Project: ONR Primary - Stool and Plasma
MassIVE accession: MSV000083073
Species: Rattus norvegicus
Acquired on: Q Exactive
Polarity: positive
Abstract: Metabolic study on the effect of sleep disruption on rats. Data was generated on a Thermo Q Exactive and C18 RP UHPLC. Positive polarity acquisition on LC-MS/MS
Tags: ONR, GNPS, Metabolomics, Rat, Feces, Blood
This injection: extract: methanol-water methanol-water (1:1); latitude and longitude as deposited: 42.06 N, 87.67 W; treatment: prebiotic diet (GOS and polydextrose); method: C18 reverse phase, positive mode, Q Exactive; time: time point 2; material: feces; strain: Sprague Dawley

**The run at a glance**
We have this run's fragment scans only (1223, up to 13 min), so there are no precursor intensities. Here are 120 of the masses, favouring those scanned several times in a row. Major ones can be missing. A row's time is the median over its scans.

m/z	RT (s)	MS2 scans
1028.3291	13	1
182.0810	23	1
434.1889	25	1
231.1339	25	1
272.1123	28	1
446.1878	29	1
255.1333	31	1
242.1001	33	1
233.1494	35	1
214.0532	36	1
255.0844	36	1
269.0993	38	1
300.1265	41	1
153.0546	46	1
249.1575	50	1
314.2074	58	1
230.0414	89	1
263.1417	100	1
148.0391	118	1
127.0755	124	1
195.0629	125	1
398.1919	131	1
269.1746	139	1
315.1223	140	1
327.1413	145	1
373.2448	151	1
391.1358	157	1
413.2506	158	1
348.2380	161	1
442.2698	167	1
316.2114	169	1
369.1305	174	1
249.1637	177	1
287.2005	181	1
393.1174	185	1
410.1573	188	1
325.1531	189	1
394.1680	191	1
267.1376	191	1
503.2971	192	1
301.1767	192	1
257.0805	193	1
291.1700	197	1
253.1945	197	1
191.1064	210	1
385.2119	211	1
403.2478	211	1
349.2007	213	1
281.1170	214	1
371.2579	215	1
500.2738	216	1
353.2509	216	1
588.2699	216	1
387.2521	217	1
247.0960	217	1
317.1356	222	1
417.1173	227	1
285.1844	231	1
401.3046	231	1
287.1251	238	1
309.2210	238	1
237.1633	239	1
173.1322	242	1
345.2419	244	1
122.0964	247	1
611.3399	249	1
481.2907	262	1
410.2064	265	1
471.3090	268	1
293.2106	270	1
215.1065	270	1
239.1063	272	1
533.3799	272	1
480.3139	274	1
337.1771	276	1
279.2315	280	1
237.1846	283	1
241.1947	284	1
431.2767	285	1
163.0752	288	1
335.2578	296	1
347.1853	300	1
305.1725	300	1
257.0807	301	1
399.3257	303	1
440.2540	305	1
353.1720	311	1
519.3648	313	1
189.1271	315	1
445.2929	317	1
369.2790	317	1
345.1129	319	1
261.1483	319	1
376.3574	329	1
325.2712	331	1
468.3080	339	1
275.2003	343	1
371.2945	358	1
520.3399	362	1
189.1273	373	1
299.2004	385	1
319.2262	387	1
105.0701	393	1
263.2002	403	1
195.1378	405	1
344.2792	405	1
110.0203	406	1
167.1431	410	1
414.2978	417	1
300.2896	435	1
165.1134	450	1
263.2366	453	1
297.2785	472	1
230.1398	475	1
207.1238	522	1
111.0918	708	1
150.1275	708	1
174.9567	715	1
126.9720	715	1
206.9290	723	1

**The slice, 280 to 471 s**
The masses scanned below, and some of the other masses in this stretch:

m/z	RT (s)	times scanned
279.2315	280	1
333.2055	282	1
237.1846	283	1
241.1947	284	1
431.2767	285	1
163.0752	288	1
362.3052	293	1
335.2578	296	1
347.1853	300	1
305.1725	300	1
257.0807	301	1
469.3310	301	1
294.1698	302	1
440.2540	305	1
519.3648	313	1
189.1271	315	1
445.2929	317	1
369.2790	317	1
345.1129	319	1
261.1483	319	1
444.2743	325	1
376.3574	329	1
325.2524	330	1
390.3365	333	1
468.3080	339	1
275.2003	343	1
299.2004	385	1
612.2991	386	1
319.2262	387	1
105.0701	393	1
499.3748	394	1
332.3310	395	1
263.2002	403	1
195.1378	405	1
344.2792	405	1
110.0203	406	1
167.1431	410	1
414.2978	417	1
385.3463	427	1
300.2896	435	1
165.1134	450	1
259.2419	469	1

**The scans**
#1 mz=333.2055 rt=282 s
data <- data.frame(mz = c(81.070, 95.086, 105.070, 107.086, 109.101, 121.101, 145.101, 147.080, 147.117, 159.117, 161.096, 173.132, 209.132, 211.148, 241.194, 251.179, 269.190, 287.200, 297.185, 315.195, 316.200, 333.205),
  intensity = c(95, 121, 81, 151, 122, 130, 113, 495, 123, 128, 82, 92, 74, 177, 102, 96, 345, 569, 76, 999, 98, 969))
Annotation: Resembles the [M+H-H2O]+ spectrum of 12,15-dihydroxy-7-methyl-8-oxabicyclo[11.3.0]hexadeca-2,10-dien-9-one (CC1CCCC=CC2CC(O)CC2C(O)C=CC(=O)O1, m/z 263.1642); the precursor differs by +C4H6O. Ion formula C20H29O4+. The link is tentative.
Assigned peaks:
333.205: C20H29O4+ precursor
315.195: C20H27O3+ (loss of H2O)
297.185: C20H25O2+ (loss of 2 H2O)
287.200: C19H27O2+ (loss of CH2O2)
269.190: C19H25O+ (loss of CH2O2 + H2O)
173.132: C13H17+ (loss of C7H12O4)
161.096: C11H13O+ (loss of C9H16O3)
159.117: C12H15+ (loss of C8H14O4)
147.117: C11H15+ (loss of C9H14O4)
147.080: C10H11O+ (loss of C10H18O3)
145.101: C11H13+ (loss of C9H16O4)
121.101: C9H13+
109.101: C8H13+
107.086: C8H11+
105.070: C8H9+
95.086: C7H11+
81.070: C6H9+

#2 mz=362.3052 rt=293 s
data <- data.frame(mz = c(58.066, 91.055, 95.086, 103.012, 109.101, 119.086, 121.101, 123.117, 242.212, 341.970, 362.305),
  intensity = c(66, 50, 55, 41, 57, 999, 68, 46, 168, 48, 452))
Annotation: Ion formula C23H40NO2+; adduct and structure open.
Assigned peaks:
362.305: C23H40NO2+ precursor
242.212: C14H28NO2+ (loss of C9H12)
123.117: C9H15+
121.101: C9H13+
119.086: C9H11+
109.101: C8H13+
95.086: C7H11+
91.055: C7H7+
58.066: C3H8N+

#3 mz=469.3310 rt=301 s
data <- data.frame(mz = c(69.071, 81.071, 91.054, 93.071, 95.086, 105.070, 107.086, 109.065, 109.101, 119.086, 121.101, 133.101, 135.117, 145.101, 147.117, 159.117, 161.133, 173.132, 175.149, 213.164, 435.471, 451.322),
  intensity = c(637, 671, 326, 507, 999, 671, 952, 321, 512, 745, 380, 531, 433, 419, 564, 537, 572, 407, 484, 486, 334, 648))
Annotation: Likely formula C30H44O4 ([M+H]+, ion C30H45O4+). Likely class: Prenol lipids.
Assigned peaks:
451.322: C30H43O3+ (loss of H2O)
213.164: C16H21+
175.149: C13H19+
173.132: C13H17+
161.133: C12H17+
159.117: C12H15+
147.117: C11H15+
145.101: C11H13+
135.117: C10H15+
133.101: C10H13+
121.101: C9H13+
119.086: C9H11+
109.101: C8H13+
109.065: C7H9O+
107.086: C8H11+
105.070: C8H9+
95.086: C7H11+
93.071: C7H9+
91.054: C7H7+
81.071: C6H9+
69.071: C5H9+

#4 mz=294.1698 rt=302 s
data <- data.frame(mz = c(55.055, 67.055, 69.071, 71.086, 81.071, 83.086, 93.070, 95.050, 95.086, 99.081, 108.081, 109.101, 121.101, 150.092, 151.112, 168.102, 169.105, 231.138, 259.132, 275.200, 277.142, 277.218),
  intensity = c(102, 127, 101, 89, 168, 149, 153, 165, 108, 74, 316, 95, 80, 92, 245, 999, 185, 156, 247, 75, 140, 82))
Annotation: Ion formula C16H24NO4+; adduct and structure open.
Assigned peaks:
259.132: C16H19O3+ (loss of H2O + NH3)
231.138: C15H19O2+ (loss of CH5NO2)
168.102: C9H14NO2+ (loss of C7H10O2)
151.112: C10H15O+ (loss of C6H9NO3)
150.092: C9H12NO+ (loss of C7H12O3)
121.101: C9H13+ (loss of C7H11NO4)
109.101: C8H13+ (loss of C8H11NO4)
99.081: C6H11O+ (loss of C10H13NO3)
95.086: C7H11+ (loss of C9H13NO4)
95.050: C6H7O+ (loss of C10H17NO3)
93.070: C7H9+
83.086: C6H11+
81.071: C6H9+
71.086: C5H11+
69.071: C5H9+
67.055: C5H7+
55.055: C4H7+

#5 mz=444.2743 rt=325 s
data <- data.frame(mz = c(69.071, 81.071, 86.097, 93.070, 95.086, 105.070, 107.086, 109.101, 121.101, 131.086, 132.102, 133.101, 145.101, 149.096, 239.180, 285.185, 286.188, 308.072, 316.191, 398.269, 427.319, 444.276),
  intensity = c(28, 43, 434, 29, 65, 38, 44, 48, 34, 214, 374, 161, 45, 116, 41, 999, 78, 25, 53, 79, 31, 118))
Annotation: Likely formula C26H37NO5 ([M+H]+, ion C26H38NO5+).
Assigned peaks:
444.276: C26H38NO5+ precursor
398.269: C25H36NO3+ (loss of CH2O2)
316.191: C19H26NO3+ (loss of C7H12O2)
285.185: C19H25O2+ (loss of C7H13NO3)
239.180: C18H23+
149.096: C10H13O+
145.101: C11H13+
133.101: C10H13+
132.102: C6H14NO2+
131.086: C10H11+
109.101: C8H13+
107.086: C8H11+
95.086: C7H11+
86.097: C5H12N+
81.071: C6H9+
Structure candidates for C26H37NO5 [M+H]+, most likely first:
CCC(C)C(NC(=O)C(C)c1ccc2c(c1)CCC1C(C)(C(=O)O)CCCC21C)C(=O)O (in silico), p=10%
not listed, p=90%

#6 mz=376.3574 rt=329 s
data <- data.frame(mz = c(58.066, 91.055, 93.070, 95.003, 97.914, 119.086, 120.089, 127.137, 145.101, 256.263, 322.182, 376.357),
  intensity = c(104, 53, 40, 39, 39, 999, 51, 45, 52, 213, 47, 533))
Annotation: Ion formula C25H46NO+; adduct and structure open.
Assigned peaks:
376.357: C25H46NO+ precursor
256.263: C16H34NO+ (loss of C9H12)
145.101: C11H13+
119.086: C9H11+
93.070: C7H9+
91.055: C7H7+
58.066: C3H8N+
Structure candidates for C25H46NO [M]+, most likely first:
CCc1ccc(C[N+](C)(C)CCCCCCCCCCCCCCO)cc1 (in silico), p=12%
not listed, p=88%

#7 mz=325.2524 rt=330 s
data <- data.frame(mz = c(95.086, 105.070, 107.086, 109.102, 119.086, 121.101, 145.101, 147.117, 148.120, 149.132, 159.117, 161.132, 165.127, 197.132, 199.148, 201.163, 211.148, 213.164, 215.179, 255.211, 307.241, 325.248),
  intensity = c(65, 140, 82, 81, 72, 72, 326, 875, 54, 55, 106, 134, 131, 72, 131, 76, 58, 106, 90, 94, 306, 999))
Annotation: Low-mass fragments fit 165.127 C11H17O+, 161.132 C12H17+, 159.117 C12H15+, 147.117 C11H15+, 145.101 C11H13+, 121.101 C9H13+, 119.086 C9H11+, 109.102 C8H13+, 107.086 C8H11+, 105.070 C8H9+, 95.086 C7H11+.

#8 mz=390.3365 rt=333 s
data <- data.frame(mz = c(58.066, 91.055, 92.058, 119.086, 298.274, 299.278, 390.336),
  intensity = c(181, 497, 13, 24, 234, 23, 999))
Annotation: Likely formula C25H44NO2 ([M]+, ion C25H44NO2+). Likely class: Benzene and substituted derivatives.
Assigned peaks:
390.336: C25H44NO2+ precursor
298.274: C18H36NO2+ (loss of C7H8)
119.086: C9H11+
91.055: C7H7+
58.066: C3H8N+
Structure candidates for C25H44NO2 [M]+, most likely first:
C[N+](C)(CCCCCCCCCCCCCCCC(=O)O)Cc1ccccc1 (in silico), p=20%
COC(=O)CCCCCCCCCCCCCC[N+](C)(C)Cc1ccccc1 (in silico), p=3%
not listed, p=77%

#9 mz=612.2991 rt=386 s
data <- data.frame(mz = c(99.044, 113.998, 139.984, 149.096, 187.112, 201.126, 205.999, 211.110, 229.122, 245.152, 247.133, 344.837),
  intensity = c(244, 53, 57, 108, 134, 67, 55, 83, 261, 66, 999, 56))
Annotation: Low-mass fragments fit 149.096 C10H13O+, 99.044 C5H7O2+.

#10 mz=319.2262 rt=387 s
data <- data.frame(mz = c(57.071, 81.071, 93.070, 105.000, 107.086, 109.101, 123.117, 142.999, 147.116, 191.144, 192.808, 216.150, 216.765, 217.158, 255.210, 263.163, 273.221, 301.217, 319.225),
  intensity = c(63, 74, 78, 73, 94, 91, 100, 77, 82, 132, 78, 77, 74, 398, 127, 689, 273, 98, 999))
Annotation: Likely formula C20H30O3 ([M+H]+, ion C20H31O3+).
Assigned peaks:
319.225: C20H31O3+ precursor
301.217: C20H29O2+ (loss of H2O)
273.221: C19H29O+ (loss of CH2O2)
255.210: C19H27+ (loss of CH2O2 + H2O)
217.158: C15H21O+ (loss of C5H10O2)
191.144: C13H19O+ (loss of C7H12O2)
147.116: C11H15+ (loss of C9H16O3)
123.117: C9H15+ (loss of C11H16O3)
109.101: C8H13+
107.086: C8H11+
93.070: C7H9+
81.071: C6H9+
57.071: C4H9+
Structure candidates for C20H30O3 [M+H]+, most likely first:
Steviol, C=C1CC23CCC4C(C)(C(=O)O)CCCC4(C)C2CCC1(O)C3, p=44%
Isosteviol, CC12CCC3C(CCC4C(C)(C(=O)O)CCCC34C)(CC1=O)C2, p=21%
7alpha-Hydroxykaur-16-en-19-oic acid, C=C1CC23CC1CCC2C1(C)CCCC(C)(C(=O)O)C1CC3O, p=12%
C=CC1(C)CCC2C(=C(O)CC3C(C)(C(=O)O)CCCC23C)C1, p=5%
not listed, p=18%

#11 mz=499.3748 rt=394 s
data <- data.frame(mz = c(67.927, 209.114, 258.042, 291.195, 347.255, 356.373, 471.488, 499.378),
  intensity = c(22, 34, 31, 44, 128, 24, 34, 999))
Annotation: Likely formula C30H52O4 ([M+Na]+, ion C30H52NaO4+).
Assigned peaks:
499.378: C30H52NaO4+ precursor
347.255: C20H36NaO3+ (loss of C10H16O)
291.195: C18H27O3+
209.114: C10H18NaO3+
Structure candidates for C30H52O4 [M+Na]+, most likely first:
Protopanaxatriol, CC(C)=CCCC(C)(O)C1CCC2(C)C1C(O)CC1C3(C)CCC(O)C(C)(C)C3C(O)CC12C, p=31%
Panaxatriol, CC1(C)CCCC(C)(C2CCC3(C)C2C(O)CC2C4(C)CCC(O)C(C)(C)C4C(O)CC23C)O1, p=5%
not listed, p=64%

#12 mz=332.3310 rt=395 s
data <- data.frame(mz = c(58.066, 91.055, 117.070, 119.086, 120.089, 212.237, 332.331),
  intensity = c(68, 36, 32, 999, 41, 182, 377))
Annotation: Ion formula C23H42N+; adduct and structure open. Likely class: Benzene and substituted derivatives.
Assigned peaks:
332.331: C23H42N+ precursor
212.237: C14H30N+ (loss of C9H12)
119.086: C9H11+
58.066: C3H8N+

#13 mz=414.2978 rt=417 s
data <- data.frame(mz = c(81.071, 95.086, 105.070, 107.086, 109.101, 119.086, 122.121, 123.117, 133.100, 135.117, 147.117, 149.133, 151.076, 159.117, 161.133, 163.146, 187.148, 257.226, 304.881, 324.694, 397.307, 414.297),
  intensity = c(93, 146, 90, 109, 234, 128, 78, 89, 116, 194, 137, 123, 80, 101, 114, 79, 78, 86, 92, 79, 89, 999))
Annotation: Likely formula C24H41NO3 ([M+Na]+, ion C24H41NNaO3+). Another ion of the same compound would help confirm this.
Assigned peaks:
414.297: C24H41NNaO3+ precursor
257.226: C19H29+ (loss of C5H12NNaO3)
187.148: C14H19+
161.133: C12H17+
159.117: C12H15+
151.076: C9H11O2+
149.133: C11H17+
147.117: C11H15+
135.117: C10H15+
133.100: C10H13+
123.117: C9H15+
119.086: C9H11+
109.101: C8H13+
107.086: C8H11+
105.070: C8H9+
95.086: C7H11+
81.071: C6H9+

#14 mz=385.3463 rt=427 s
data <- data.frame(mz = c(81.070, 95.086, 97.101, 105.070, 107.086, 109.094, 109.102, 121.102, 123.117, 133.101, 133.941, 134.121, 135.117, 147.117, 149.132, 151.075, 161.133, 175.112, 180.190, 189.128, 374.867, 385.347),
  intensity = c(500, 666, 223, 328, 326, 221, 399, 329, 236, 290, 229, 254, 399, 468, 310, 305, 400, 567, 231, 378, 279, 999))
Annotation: Ion formula C27H45O+; adduct and structure open.
Assigned peaks:
385.347: C27H45O+ precursor
189.128: C13H17O+ (loss of C14H28)
175.112: C12H15O+
161.133: C12H17+
149.132: C11H17+
147.117: C11H15+
135.117: C10H15+
133.101: C10H13+
123.117: C9H15+
121.102: C9H13+
109.102: C8H13+
107.086: C8H11+
105.070: C8H9+
97.101: C7H13+
95.086: C7H11+
81.070: C6H9+

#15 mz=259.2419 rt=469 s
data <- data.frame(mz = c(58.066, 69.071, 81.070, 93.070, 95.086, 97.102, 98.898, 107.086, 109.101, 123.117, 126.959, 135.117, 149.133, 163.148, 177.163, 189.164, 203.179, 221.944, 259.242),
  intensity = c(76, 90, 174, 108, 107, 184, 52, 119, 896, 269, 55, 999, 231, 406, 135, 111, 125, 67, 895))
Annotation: Ion formula C19H31+; adduct and structure open.
Assigned peaks:
259.242: C19H31+ precursor
203.179: C15H23+ (loss of C4H8)
189.164: C14H21+ (loss of C5H10)
177.163: C13H21+ (loss of C6H10)
163.148: C12H19+ (loss of C7H12)
149.133: C11H17+ (loss of C8H14)
135.117: C10H15+ (loss of C9H16)
123.117: C9H15+ (loss of C10H16)
109.101: C8H13+ (loss of C11H18)
107.086: C8H11+ (loss of C11H20)
97.102: C7H13+ (loss of C12H18)
95.086: C7H11+ (loss of C12H20)
93.070: C7H9+ (loss of C12H22)
81.070: C6H9+ (loss of C13H22)
69.071: C5H9+ (loss of C14H22)

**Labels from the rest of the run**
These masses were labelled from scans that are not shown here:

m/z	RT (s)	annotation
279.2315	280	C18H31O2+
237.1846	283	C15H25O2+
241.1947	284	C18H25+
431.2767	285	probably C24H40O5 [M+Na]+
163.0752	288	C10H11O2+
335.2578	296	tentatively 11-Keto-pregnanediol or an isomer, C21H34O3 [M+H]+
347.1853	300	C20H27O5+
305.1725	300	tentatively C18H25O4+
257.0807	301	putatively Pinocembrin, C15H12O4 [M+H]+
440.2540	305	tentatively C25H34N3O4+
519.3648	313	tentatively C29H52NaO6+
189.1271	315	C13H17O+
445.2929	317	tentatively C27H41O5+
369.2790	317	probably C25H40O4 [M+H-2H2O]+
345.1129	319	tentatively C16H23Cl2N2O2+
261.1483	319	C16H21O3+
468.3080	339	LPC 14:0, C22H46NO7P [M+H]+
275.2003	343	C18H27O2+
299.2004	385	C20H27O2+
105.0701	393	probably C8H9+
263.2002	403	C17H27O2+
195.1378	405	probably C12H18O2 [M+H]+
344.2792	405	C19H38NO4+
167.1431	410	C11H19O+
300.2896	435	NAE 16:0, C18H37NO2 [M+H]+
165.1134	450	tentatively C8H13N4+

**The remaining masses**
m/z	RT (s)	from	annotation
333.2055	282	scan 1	C20H29O4+
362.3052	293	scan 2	C23H40NO2+
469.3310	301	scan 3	probably C30H44O4 [M+H]+
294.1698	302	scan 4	C16H24NO4+
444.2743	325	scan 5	probably C26H37NO5 [M+H]+
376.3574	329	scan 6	C25H46NO+
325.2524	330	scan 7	not assigned
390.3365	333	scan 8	probably C25H44NO2 [M]+
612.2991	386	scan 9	not assigned
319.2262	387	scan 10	probably C20H30O3 [M+H]+
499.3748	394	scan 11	probably C30H52O4 [M+Na]+
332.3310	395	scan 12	C23H42N+
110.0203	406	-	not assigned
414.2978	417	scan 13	probably C24H41NO3 [M+Na]+
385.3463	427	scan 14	C27H45O+
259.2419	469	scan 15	C19H31+